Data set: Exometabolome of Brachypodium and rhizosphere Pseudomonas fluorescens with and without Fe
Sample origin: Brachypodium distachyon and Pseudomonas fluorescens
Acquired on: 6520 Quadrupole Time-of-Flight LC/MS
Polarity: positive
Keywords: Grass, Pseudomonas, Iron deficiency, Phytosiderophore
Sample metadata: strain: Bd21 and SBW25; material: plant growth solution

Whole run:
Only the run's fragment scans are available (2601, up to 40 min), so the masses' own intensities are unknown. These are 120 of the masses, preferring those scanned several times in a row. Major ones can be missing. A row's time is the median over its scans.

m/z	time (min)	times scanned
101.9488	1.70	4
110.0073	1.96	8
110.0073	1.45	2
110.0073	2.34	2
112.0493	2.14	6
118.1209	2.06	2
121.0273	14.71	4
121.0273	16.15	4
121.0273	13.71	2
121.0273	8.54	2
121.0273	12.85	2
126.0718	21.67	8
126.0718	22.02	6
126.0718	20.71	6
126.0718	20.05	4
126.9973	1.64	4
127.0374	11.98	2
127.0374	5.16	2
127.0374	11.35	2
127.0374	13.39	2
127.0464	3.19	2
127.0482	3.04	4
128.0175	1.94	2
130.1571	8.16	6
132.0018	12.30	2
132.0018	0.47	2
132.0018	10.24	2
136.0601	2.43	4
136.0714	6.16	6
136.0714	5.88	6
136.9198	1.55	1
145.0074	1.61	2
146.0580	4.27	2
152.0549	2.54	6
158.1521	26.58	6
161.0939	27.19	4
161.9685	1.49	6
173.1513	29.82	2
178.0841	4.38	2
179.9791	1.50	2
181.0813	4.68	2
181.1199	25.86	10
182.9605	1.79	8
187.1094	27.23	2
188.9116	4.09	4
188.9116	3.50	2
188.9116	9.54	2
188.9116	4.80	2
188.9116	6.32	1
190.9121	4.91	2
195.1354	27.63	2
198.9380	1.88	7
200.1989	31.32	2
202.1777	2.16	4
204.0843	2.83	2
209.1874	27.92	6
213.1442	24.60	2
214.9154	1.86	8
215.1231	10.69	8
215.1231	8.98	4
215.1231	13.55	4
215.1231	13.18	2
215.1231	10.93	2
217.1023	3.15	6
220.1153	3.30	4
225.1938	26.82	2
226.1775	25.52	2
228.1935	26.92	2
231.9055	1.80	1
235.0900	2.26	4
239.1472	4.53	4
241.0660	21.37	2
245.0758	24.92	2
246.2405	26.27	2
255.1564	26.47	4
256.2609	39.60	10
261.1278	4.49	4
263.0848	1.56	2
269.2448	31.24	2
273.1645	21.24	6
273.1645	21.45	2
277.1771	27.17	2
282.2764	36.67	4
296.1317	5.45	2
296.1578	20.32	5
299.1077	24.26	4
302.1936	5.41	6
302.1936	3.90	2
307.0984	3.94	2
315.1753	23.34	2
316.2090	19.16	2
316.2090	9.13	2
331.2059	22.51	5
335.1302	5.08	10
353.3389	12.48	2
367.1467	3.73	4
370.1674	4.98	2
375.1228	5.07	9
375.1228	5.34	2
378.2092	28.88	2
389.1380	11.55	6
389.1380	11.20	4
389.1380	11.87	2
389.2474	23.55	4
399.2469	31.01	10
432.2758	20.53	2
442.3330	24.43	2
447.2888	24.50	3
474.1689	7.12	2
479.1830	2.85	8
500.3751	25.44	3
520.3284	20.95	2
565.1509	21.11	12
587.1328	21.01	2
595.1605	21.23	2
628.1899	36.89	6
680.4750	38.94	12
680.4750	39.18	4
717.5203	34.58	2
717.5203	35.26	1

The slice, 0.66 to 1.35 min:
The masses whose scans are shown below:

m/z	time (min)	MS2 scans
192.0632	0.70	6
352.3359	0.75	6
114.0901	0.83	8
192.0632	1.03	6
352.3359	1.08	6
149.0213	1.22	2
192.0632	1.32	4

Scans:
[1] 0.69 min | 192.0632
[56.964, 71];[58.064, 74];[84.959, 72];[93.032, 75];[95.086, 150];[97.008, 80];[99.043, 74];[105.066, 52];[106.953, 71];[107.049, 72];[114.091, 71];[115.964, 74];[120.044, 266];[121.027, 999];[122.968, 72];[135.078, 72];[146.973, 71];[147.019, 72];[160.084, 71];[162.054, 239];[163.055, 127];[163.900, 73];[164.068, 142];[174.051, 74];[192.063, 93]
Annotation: Likely formula C10H9NO3 ([M+H]+, ion C10H10NO3+). This scan alone may not settle the call.
Fragment ions: m/z 192.063 C10H10NO3+ (precursor); m/z 162.054 C9H8NO2+ (CH2O lost); m/z 121.027 C7H5O2+ (C3H5NO lost); m/z 120.044 C7H6NO+ (C3H4O2 lost); m/z 107.049 C7H7O+ (C3H3NO2 lost); m/z 99.043 C5H7O2+ (C5H3NO lost); m/z 93.032 C6H5O+ (C4H5NO2 lost)

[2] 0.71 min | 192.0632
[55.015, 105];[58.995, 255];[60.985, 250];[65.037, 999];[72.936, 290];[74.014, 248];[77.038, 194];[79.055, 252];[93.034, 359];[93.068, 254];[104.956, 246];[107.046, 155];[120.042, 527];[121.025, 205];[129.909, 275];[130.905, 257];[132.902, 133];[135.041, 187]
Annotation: Tentative composition C10H10NO3+. This scan alone may not settle the call. Much of the strong signal is not assigned to this ion.

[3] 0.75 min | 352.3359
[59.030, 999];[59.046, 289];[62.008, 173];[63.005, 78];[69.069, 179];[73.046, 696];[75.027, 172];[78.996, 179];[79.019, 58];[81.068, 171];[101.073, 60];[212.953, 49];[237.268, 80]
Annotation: By mass alone: 81.068 C6H9+, 69.069 C5H9+.

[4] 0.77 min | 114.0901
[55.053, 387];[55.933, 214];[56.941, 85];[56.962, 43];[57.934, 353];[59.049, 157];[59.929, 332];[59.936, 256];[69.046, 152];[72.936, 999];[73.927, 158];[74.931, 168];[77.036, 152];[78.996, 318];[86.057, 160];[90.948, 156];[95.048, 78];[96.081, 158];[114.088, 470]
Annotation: Tentative composition C6H12NO+. This scan alone may not settle the call. Much of the strong signal is not assigned to this ion.

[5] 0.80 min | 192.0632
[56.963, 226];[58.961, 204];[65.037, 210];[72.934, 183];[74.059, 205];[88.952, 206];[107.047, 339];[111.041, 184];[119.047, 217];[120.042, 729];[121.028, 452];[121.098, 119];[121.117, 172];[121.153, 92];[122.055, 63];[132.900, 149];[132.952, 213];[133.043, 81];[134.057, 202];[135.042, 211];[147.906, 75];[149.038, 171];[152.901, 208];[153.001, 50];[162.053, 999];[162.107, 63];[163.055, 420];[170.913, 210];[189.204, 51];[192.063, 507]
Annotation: Tentative composition C10H10NO3+. This scan alone may not settle the call. Much of the strong signal is not assigned to this ion.

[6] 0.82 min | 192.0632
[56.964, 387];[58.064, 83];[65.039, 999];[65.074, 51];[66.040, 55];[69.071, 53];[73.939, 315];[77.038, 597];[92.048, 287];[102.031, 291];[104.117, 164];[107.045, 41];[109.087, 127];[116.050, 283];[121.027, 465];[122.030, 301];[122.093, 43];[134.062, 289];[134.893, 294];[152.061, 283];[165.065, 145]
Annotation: Likely formula C10H9NO3 ([M+H]+, ion C10H10NO3+). This scan alone may not settle the call.
Fragment ions: m/z 121.027 C7H5O2+ (C3H5NO lost); m/z 92.048 C6H6N+; m/z 77.038 C6H5+; m/z 65.039 C5H5+

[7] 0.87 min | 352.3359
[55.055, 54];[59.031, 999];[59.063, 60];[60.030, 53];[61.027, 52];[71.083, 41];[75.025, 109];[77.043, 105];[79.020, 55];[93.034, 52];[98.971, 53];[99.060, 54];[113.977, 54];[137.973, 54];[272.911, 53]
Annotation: By mass alone: 61.027 C2H5O2+, 55.055 C4H7+.

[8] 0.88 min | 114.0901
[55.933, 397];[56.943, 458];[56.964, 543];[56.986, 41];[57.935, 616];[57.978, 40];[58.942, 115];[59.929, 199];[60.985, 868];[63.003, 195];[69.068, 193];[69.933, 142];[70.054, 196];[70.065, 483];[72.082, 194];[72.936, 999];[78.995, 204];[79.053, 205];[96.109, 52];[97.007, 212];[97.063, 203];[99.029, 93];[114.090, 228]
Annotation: Tentative composition C6H12NO+. This scan alone may not settle the call. Much of the strong signal is not assigned to this ion.

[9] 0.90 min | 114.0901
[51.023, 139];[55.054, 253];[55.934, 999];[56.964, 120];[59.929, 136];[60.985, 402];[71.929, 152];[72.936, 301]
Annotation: Likely inorganic or metal-containing ion.

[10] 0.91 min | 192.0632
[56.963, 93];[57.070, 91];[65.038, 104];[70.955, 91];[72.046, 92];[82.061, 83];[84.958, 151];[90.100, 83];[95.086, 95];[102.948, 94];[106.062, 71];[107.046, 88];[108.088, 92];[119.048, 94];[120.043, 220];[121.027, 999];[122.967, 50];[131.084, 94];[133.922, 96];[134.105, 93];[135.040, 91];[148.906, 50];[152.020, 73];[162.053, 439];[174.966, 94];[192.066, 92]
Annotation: Likely formula C10H9NO3 ([M+H]+, ion C10H10NO3+). This scan alone may not settle the call.
Fragment ions: m/z 192.066 C10H10NO3+ (precursor); m/z 162.053 C9H8NO2+ (CH2O lost); m/z 121.027 C7H5O2+ (C3H5NO lost); m/z 120.043 C7H6NO+ (C3H4O2 lost); m/z 119.048 C8H7O+ (C2H3NO2 lost); m/z 65.038 C5H5+

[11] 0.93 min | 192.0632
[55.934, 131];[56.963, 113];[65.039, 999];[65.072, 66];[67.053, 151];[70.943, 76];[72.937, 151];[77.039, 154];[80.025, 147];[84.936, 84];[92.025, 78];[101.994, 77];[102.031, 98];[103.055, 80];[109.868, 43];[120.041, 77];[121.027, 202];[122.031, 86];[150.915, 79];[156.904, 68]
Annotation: Tentative composition C10H10NO3+. This scan alone may not settle the call.
Fragment ions: m/z 121.027 C7H5O2+ (C3H5NO lost); m/z 80.025 C5H4O+•; m/z 77.039 C6H5+; m/z 67.053 C5H7+; m/z 65.039 C5H5+

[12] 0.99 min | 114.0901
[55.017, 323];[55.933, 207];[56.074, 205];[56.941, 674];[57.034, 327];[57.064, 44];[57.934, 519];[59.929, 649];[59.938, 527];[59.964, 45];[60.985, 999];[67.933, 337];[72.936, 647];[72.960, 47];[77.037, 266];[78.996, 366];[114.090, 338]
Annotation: Tentative composition C6H12NO+. This scan alone may not settle the call. Much of the strong signal is not assigned to this ion.

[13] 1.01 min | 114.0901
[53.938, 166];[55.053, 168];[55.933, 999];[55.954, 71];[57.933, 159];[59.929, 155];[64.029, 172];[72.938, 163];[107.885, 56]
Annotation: Tentative composition C6H12NO+. This scan alone may not settle the call. Much of the strong signal is not assigned to this ion.

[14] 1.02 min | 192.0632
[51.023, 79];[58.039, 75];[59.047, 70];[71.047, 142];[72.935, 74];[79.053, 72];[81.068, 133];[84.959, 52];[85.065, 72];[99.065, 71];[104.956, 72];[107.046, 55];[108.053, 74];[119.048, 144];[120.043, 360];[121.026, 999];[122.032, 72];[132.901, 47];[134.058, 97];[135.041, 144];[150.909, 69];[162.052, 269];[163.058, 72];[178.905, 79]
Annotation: Tentative composition C10H10NO3+. This scan alone may not settle the call. Much of the strong signal is not assigned to this ion.

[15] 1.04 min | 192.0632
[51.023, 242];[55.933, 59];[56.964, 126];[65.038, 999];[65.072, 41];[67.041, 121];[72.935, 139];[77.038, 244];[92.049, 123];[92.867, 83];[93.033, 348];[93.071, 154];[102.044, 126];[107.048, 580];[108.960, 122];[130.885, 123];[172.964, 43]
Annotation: Likely formula C10H9NO3 ([M+H]+, ion C10H10NO3+). This scan alone may not settle the call.
Fragment ions: m/z 107.048 C7H7O+ (C3H3NO2 lost); m/z 93.033 C6H5O+ (C4H5NO2 lost); m/z 92.049 C6H6N+; m/z 77.038 C6H5+; m/z 65.038 C5H5+; m/z 51.023 C4H3+

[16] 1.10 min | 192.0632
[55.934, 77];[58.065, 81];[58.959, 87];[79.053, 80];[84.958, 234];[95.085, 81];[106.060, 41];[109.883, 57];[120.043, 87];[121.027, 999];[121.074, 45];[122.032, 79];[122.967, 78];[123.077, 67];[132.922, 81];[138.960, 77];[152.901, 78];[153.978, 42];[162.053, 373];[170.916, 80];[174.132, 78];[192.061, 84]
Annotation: Likely formula C10H9NO3 ([M+H]+, ion C10H10NO3+). This scan alone may not settle the call.
Fragment ions: m/z 162.053 C9H8NO2+ (CH2O lost); m/z 121.027 C7H5O2+ (C3H5NO lost); m/z 120.043 C7H6NO+ (C3H4O2 lost); m/z 79.053 C6H7+

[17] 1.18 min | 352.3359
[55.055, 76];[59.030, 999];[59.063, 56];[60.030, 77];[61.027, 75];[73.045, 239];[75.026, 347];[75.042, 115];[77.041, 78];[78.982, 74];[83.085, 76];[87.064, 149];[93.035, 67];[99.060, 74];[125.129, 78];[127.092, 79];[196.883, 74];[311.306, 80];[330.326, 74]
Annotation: By mass alone: 83.085 C6H11+, 61.027 C2H5O2+.

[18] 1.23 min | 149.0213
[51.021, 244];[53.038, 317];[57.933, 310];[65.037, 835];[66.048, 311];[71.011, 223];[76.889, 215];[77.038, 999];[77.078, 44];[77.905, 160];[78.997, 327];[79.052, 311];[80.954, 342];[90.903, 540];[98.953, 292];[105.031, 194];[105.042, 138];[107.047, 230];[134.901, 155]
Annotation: Tentative composition C8H5O3+. This scan alone may not settle the call. Much of the strong signal is not assigned to this ion.

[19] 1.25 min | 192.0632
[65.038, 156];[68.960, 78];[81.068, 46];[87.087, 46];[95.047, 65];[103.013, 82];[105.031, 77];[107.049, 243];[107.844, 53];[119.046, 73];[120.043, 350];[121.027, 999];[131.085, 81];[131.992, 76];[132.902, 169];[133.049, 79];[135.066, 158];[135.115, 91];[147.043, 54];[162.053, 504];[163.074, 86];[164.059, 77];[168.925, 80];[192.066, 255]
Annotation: Tentative composition C10H10NO3+.
Fragment ions: m/z 192.066 C10H10NO3+ (precursor); m/z 162.053 C9H8NO2+ (CH2O lost); m/z 147.043 C9H7O2+ (CH3NO lost); m/z 135.066 C8H9NO+•; m/z 121.027 C7H5O2+ (C3H5NO lost); m/z 120.043 C7H6NO+ (C3H4O2 lost); m/z 107.049 C7H7O+ (C3H3NO2 lost); m/z 65.038 C5H5+

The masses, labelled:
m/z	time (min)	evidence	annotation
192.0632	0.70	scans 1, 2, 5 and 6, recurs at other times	probably C10H9NO3 [M+H]+ (perhaps background, or a peak's tail)
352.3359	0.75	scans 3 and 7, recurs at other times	no label (perhaps background, or a peak's tail)
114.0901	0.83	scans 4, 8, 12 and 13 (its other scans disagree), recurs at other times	tentatively C6H12NO+ (the spectrum may be mixed) (perhaps background, or a peak's tail)
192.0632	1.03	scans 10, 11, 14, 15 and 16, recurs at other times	probably C10H9NO3 [M+H]+ (perhaps background, or a peak's tail)
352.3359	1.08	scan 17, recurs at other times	no label (perhaps background, or a peak's tail)
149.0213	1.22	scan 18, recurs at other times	tentatively C8H5O3+ (the spectrum may be mixed) (perhaps background, or a peak's tail)
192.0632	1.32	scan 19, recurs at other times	tentatively C10H10NO3+ (perhaps background, or a peak's tail)